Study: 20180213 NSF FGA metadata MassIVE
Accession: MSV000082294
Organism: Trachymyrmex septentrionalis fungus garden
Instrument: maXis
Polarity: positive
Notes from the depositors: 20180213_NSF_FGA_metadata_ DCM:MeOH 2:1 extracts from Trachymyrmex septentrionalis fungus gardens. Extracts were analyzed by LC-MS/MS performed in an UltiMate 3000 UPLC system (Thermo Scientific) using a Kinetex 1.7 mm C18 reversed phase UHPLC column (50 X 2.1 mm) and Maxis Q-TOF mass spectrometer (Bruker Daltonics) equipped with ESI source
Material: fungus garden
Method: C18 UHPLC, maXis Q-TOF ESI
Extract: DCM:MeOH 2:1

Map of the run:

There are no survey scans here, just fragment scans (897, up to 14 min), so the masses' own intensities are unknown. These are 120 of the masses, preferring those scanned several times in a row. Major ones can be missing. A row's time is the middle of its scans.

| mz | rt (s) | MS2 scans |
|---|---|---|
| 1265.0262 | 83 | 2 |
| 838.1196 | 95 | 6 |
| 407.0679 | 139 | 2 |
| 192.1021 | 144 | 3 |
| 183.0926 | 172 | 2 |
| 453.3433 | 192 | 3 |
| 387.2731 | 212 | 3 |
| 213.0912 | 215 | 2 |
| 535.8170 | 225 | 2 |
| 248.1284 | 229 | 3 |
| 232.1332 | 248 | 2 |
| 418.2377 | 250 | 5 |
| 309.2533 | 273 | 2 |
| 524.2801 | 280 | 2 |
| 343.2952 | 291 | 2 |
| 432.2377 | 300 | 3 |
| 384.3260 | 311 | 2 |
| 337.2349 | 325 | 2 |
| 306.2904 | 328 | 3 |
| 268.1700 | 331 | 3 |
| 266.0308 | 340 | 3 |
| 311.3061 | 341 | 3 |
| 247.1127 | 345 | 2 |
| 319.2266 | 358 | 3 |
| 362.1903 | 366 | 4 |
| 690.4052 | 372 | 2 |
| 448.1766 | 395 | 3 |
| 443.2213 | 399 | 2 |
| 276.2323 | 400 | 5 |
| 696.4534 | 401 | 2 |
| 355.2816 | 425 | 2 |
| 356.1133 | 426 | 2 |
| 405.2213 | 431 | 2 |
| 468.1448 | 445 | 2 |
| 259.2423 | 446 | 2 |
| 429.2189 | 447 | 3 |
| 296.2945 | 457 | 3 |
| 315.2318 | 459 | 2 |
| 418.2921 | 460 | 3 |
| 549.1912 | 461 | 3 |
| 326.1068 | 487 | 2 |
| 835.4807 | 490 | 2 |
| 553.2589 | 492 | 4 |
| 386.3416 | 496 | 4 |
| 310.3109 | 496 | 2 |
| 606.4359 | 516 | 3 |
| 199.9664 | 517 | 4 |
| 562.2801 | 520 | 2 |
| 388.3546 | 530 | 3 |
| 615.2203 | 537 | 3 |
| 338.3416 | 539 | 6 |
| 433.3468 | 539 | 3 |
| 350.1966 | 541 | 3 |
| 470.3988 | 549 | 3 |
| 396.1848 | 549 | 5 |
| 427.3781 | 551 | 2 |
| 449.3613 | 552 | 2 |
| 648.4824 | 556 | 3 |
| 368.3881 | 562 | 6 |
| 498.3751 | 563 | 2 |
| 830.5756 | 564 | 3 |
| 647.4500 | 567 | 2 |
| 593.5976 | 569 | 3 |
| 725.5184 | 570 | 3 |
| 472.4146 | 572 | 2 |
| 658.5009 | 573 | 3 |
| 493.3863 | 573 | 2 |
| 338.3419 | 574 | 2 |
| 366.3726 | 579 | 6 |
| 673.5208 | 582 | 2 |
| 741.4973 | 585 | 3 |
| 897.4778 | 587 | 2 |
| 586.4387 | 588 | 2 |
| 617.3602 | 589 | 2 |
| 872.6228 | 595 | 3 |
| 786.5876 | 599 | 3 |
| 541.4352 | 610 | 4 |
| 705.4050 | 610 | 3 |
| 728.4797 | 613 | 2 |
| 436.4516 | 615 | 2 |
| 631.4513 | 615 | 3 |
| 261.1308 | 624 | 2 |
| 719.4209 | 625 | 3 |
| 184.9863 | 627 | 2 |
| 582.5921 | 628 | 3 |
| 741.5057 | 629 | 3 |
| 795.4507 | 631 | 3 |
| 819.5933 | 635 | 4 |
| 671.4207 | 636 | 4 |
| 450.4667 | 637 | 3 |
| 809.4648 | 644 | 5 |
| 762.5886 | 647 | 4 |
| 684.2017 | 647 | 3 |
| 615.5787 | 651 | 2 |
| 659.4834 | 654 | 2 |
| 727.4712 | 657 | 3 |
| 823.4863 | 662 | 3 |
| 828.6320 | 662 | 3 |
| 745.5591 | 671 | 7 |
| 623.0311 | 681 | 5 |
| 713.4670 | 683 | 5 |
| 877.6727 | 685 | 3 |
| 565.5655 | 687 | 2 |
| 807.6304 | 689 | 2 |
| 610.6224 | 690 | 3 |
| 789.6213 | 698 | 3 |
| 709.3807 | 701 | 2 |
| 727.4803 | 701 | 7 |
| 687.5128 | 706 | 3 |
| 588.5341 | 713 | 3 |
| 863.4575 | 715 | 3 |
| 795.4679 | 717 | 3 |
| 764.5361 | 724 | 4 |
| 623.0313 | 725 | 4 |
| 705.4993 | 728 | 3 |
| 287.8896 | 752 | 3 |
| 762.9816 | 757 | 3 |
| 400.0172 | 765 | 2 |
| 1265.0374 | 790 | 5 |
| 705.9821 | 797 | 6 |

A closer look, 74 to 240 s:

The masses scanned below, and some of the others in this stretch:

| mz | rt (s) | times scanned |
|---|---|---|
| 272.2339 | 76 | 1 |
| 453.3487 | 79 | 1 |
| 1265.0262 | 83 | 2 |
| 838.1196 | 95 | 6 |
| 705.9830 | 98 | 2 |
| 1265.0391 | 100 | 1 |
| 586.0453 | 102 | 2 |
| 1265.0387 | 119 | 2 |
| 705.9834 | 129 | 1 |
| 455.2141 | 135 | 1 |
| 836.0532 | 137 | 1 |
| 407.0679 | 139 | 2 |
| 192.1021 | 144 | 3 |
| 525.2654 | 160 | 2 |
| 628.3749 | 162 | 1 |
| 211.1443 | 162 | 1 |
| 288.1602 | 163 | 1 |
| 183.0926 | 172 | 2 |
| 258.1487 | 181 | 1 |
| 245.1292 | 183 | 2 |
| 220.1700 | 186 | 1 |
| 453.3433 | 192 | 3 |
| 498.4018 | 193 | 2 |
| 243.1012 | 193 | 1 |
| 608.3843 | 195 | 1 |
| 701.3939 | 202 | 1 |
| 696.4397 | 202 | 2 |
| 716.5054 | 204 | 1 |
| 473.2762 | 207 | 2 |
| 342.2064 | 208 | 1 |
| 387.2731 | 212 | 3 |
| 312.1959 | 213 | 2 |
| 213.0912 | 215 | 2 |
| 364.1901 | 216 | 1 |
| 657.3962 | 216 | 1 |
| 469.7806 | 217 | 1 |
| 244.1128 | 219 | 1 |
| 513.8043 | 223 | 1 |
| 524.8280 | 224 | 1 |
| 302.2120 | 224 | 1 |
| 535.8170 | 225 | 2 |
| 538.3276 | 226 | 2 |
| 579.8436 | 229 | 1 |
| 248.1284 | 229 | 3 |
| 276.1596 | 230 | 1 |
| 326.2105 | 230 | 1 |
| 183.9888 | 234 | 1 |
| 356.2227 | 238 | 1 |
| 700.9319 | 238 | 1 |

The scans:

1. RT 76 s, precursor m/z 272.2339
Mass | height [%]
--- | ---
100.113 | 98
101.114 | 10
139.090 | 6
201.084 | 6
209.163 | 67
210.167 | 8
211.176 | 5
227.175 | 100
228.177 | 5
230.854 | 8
Losses from the precursor: C2H7N to 227.175. Small ions: 100.113 C6H14N+. Candidate ion formulas, none certain: C14H30N3O2+, score 0.10.

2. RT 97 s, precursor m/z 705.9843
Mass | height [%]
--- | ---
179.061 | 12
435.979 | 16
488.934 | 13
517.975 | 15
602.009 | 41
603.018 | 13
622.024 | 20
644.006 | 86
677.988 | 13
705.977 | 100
Losses from the precursor: CO to 677.988.

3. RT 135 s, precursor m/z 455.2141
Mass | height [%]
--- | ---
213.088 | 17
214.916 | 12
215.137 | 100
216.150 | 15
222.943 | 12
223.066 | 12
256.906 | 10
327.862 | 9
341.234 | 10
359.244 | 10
C20H31N4O8+; most likely C20H30N4O8 as [M+H]+. No structure assigned. Likely class: Polypeptides. A better scan would help confirm this.
Peak formulas, by exact mass:
  223.066 C5H11N4O6+
  216.150 C13H18N3+
  215.137 C10H19N2O3+
  213.088 C9H13N2O4+
Candidates for C20H30N4O8 [M+H]+, with the chance of each:
  CC(C)C(NC(=O)C1CCCN1C(=O)C(CCC(=O)O)NC(=O)C1CCC(=O)N1)C(=O)O (in silico), p=20%
  other, p=80%

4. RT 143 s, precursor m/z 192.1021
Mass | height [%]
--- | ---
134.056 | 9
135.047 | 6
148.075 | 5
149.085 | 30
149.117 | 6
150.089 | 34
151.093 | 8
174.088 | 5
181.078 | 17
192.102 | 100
The ion is C11H14NO2+.

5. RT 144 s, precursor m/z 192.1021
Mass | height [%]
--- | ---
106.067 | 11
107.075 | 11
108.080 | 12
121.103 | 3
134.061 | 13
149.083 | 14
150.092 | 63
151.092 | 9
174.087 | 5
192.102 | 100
The ion is C11H14NO2+. Likely class: Pyridines and derivatives. A better scan would help confirm this.
Peak formulas, by exact mass:
  192.102 C11H14NO2+ (precursor)
  150.092 C9H12NO+ (loss of C2H2O)
  134.061 C8H8NO+ (loss of C3H6O)
  108.080 C7H10N+ (loss of C4H4O2)

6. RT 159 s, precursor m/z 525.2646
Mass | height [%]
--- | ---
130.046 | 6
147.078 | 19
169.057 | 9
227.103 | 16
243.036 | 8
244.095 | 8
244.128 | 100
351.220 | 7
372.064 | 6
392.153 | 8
C23H37N6O8+; most likely C23H36N6O8 as [M+H]+. No structure assigned. Likely class: Polypeptides. A better scan would help confirm this.
Peak formulas, by exact mass:
  392.153 C17H22N5O6+ (loss of C6H15NO2)
  351.220 C21H27N4O+
  244.128 C10H18N3O4+
  243.036 C7H7N4O6+

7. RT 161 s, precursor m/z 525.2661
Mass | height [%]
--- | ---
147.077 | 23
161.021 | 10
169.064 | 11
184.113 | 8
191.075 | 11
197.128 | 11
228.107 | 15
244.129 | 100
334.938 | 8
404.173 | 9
C23H37N6O8+; most likely C23H36N6O8 as [M+H]+. No structure assigned. Likely class: Polypeptides. A better scan would help confirm this.
Peak formulas, by exact mass:
  244.129 C10H18N3O4+
  197.128 C10H17N2O2+
  184.113 C13H14N+
  169.064 C12H9O+
  147.077 C5H11N2O3+

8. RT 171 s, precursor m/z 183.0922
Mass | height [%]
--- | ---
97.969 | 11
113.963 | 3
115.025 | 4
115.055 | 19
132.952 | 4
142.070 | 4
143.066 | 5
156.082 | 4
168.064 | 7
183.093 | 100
The ion is C12H11N2+. A better scan would help confirm this.

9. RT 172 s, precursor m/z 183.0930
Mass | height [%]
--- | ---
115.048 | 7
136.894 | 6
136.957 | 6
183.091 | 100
The ion is C12H11N2+. A better scan would help confirm this.

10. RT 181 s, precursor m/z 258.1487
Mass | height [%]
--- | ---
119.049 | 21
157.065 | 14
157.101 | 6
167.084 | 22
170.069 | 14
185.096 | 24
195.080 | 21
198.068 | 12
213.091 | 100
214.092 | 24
The ion is C16H20NO2+.
Peak formulas, by exact mass:
  213.091 C14H13O2+ (loss of C2H7N)
  195.080 C14H11O+
  185.096 C13H13O+ (loss of C3H7NO)
  167.084 C13H11+ (loss of C3H9NO2)
  157.101 C12H13+ (loss of C4H7NO2)
  157.065 C11H9O+ (loss of C5H11NO)
  119.049 C8H7O+ (loss of C8H13NO)

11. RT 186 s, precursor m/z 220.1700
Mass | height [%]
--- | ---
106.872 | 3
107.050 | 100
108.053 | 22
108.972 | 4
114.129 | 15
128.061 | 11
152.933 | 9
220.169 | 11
Small ions: 107.050 C7H7O+. Candidate ion formulas, none certain: C14H22NO+, score 0.33.

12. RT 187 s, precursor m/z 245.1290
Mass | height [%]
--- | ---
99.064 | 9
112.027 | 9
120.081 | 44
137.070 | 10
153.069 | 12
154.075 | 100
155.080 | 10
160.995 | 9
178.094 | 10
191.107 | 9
C14H17N2O2+; most likely C14H16N2O2 as [M+H]+. No structure assigned.

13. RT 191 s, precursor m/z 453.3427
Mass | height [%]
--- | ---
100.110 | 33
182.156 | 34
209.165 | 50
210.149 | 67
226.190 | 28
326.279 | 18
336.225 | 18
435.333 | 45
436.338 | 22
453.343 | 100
The ion is C24H45N4O4+. Likely class: Lactams.
Peak formulas, by exact mass:
  453.343 C24H45N4O4+ (precursor)
  435.333 C24H43N4O3+ (loss of H2O)
  336.225 C18H30N3O3+ (loss of C6H15NO)
  326.279 C18H36N3O2+ (loss of C6H9NO2)
  226.190 C12H24N3O+
  210.149 C12H20NO2+
  209.165 C12H21N2O+

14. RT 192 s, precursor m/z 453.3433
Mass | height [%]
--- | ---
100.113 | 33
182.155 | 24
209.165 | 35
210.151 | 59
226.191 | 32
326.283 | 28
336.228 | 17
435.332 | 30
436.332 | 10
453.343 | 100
The ion is C24H45N4O4+. Likely class: Lactams.
Peak formulas, by exact mass:
  453.343 C24H45N4O4+ (precursor)
  435.332 C24H43N4O3+ (loss of H2O)
  336.228 C18H30N3O3+ (loss of C6H15NO)
  326.283 C23H36N+
  226.191 C12H24N3O+
  209.165 C12H21N2O+

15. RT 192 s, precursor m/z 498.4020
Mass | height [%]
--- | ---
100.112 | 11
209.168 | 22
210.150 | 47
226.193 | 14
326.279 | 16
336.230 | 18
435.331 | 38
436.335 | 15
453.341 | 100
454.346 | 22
Best ion formula, uncertain: C25H56NO8+. The call may need more than this one scan.
Peak formulas, by exact mass:
  453.341 C23H49O8+ (loss of C2H7N)
  435.331 C23H47O7+
  210.150 C12H20NO2+

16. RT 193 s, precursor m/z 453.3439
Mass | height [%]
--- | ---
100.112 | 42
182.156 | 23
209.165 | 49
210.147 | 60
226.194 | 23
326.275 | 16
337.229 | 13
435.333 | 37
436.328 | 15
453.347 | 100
Losses from the precursor: H2O to 435.333. Small ions: 100.112 C6H14N+.

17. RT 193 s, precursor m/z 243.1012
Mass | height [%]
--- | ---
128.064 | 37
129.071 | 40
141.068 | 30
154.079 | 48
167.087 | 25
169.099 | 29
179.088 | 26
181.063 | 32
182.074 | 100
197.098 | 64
C15H15O3+; most likely C15H14O3 as [M+H]+. No structure assigned. Some main peaks are unassigned, so the spectrum may be mixed.

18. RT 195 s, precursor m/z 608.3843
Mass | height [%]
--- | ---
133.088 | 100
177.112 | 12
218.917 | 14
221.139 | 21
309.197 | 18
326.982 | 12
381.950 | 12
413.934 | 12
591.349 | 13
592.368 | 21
The ion is C26H58NO14+. Likely class: Organooxygen compounds.
Peak formulas, by exact mass:
  221.139 C10H21O5+
  177.112 C8H17O4+

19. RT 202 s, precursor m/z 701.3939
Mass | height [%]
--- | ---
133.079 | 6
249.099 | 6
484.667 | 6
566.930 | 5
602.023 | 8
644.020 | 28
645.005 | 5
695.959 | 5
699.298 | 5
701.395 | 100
Best ion formula, uncertain: C30H62NaO16+. This ion alone may not settle the call.

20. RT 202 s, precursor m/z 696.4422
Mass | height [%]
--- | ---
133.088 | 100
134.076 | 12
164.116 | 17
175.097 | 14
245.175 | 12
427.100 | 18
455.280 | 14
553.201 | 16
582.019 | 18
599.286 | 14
Best ion formula, uncertain: C30H66NO16+. A better scan would help confirm this.
Peak formulas, by exact mass:
  245.175 C13H25O4+
  175.097 C8H15O4+

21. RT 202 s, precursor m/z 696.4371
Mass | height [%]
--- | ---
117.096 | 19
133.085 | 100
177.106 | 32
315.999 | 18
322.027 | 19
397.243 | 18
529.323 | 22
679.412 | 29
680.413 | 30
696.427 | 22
Best ion formula, uncertain: C30H66NO16+. A better scan would help confirm this.

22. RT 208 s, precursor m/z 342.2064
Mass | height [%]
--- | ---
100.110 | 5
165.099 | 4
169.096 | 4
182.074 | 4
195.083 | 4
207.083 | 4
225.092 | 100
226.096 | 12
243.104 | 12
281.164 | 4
Best ion formula, uncertain: C21H28NO3+.
Peak formulas, by exact mass:
  225.092 C15H13O2+ (loss of C6H15NO)

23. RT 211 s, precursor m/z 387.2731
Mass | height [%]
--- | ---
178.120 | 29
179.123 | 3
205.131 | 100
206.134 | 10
The ion is C20H36N4NaO2+.
Peak formulas, by exact mass:
  205.131 C10H18N2NaO+ (loss of C10H18N2O)
  178.120 C9H17NNaO+

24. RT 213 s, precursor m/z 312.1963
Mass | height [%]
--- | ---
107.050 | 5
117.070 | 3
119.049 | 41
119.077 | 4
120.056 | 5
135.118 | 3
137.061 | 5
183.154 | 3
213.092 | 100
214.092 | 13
Best ion formula, uncertain: C20H26NO2+.
Peak formulas, by exact mass:
  213.092 C14H13O2+ (loss of C6H13N)
  119.049 C8H7O+ (loss of C12H19NO)
  107.050 C7H7O+

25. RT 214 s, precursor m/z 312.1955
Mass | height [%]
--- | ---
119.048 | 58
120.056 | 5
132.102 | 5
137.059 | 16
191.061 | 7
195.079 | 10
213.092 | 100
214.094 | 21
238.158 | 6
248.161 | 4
Best ion formula, uncertain: C20H26NO2+.
Peak formulas, by exact mass:
  238.158 C17H20N+ (loss of C3H6O2)
  213.092 C14H13O2+ (loss of C6H13N)
  195.079 C14H11O+ (loss of C6H15NO)
  137.059 C8H9O2+ (loss of C12H17N)
  132.102 C6H14NO2+ (loss of C14H12)
  119.048 C8H7O+ (loss of C12H19NO)

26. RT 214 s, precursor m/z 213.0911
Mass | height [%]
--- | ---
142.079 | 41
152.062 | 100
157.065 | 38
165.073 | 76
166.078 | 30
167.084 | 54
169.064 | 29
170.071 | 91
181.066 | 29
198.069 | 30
Best ion formula, uncertain: C14H13O2+. The call may need more than this one scan.

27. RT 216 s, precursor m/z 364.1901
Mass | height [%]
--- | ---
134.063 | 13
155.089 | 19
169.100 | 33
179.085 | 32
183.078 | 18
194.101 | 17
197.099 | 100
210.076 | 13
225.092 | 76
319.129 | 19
Best ion formula, uncertain: C23H26NO3+. Some main peaks are unassigned, so the spectrum may be mixed.

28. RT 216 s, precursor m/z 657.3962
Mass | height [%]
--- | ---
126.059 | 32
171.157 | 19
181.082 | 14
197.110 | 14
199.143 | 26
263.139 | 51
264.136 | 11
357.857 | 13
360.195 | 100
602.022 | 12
Best ion formula, uncertain: C34H53N6O7+.
Peak formulas, by exact mass:
  360.195 C24H26NO2+
  263.139 C14H19N2O3+
  199.143 C10H19N2O2+
Candidates for C34H52N6O7 [M+H]+, with the chance of each:
  CC(C)C(N)C(=O)NC(C(=O)NC(C(=O)N1CCCC1C(=O)N1CCCC1C(=O)NC(Cc1ccccc1)C(=O)O)C(C)C)C(C)C, p=20%
  other, p=80%

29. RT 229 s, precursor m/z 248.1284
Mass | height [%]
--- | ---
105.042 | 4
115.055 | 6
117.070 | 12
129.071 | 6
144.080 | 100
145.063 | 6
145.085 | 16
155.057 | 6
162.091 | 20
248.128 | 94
The ion is C14H18NO3+.
Peak formulas, by exact mass:
  248.128 C14H18NO3+ (precursor)
  162.091 C10H12NO+ (loss of C4H6O2)
  145.063 C10H9O+ (loss of C4H9NO2)
  144.080 C10H10N+ (loss of C4H8O3)
  129.071 C10H9+ (loss of C4H9NO3)
  117.070 C9H9+ (loss of C5H9NO3)
  115.055 C9H7+ (loss of C5H11NO3)

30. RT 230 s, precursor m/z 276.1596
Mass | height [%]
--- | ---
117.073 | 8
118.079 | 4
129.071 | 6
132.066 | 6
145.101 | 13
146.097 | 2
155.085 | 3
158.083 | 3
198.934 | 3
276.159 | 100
C16H22NO3+; most likely C16H21NO3 as [M+H]+. No structure assigned.

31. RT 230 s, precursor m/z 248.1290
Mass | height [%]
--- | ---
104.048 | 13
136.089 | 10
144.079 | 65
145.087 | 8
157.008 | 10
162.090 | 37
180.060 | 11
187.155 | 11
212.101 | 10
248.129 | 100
Best ion formula, uncertain: C14H18NO3+.
Peak formulas, by exact mass:
  248.129 C14H18NO3+ (precursor)
  162.090 C10H12NO+ (loss of C4H6O2)
  145.087 C7H13O3+ (loss of C7H5N)
  144.079 C10H10N+ (loss of C4H8O3)
  104.048 C7H6N+ (loss of C7H12O3)

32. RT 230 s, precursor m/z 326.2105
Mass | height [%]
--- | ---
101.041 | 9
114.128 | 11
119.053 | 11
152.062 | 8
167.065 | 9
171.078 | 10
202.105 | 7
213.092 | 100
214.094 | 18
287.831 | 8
Best ion formula, uncertain: C21H28NO2+.
Peak formulas, by exact mass:
  213.092 C14H13O2+ (loss of C7H15N)
  114.128 C7H16N+

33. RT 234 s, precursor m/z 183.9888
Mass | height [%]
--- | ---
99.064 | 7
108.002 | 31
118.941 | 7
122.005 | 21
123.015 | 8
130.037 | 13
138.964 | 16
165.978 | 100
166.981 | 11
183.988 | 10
Best ion formula, uncertain: C7H6NOS2+. The call may need more than this one scan.
Peak formulas, by exact mass:
  183.988 C7H6NOS2+ (precursor)
  165.978 C7H4NS2+ (loss of H2O)
  122.005 C6H4NS+ (loss of CH2OS)
Candidates for C7H5NOS2 [M+H]+, with the chance of each:
  2-hydroxysulfanyl-1,3-benzothiazole, OSc1nc2ccccc2s1, p=37%
  other, p=63%

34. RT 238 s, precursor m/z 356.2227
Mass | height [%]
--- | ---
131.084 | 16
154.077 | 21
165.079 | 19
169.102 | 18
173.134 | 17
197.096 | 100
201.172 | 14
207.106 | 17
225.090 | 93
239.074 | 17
Best ion formula, uncertain: C22H30NO3+.
Peak formulas, by exact mass:
  225.090 C15H13O2+ (loss of C7H17NO)
  197.096 C14H13O+ (loss of C8H17NO2)
  169.102 C13H13+ (loss of C9H17NO3)
  131.084 C10H11+

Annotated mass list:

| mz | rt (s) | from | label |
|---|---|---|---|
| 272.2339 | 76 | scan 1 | unlabelled |
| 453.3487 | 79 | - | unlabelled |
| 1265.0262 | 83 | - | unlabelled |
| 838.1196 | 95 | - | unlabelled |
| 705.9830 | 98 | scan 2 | unlabelled |
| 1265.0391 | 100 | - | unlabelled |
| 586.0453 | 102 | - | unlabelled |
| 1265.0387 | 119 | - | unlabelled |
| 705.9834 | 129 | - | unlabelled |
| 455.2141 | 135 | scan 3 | probably C20H30N4O8 [M+H]+ |
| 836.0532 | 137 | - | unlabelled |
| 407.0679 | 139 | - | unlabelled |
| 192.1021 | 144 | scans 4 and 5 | probably C11H14NO2+ |
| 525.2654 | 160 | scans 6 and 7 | probably C23H36N6O8 [M+H]+ |
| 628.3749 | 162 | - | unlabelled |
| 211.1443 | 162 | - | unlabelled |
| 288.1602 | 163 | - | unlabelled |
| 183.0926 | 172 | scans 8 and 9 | probably C12H11N2+ |
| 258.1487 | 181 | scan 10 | C16H20NO2+ |
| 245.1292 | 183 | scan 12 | probably C14H16N2O2 [M+H]+ |
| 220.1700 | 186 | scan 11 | unlabelled |
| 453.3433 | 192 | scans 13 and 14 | C24H45N4O4+ |
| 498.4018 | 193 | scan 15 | tentatively C25H56NO8+ |
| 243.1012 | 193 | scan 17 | probably C15H14O3 [M+H]+ (the spectrum may be mixed) |
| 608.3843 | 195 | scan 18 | C26H58NO14+ |
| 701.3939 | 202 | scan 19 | tentatively C30H62NaO16+ |
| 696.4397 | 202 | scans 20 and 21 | tentatively C30H66NO16+ |
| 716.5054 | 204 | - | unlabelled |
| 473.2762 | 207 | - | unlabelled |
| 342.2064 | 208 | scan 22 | tentatively C21H28NO3+ |
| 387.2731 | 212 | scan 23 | C20H36N4NaO2+ |
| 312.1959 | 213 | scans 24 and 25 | tentatively C20H26NO2+ |
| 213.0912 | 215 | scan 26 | tentatively C14H13O2+ |
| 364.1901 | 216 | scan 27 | tentatively C23H26NO3+ (the spectrum may be mixed) |
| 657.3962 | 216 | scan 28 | tentatively C34H53N6O7+ |
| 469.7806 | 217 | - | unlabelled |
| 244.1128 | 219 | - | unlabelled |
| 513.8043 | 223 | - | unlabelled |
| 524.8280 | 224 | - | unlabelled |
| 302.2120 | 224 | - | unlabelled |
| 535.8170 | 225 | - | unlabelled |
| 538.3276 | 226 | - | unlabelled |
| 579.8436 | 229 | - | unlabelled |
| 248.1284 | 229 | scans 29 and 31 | C14H18NO3+ |
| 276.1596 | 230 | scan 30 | probably C16H21NO3 [M+H]+ |
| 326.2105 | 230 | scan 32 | tentatively C21H28NO2+ |
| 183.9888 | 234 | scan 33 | tentatively C7H6NOS2+ |
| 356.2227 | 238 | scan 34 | tentatively C22H30NO3+ |
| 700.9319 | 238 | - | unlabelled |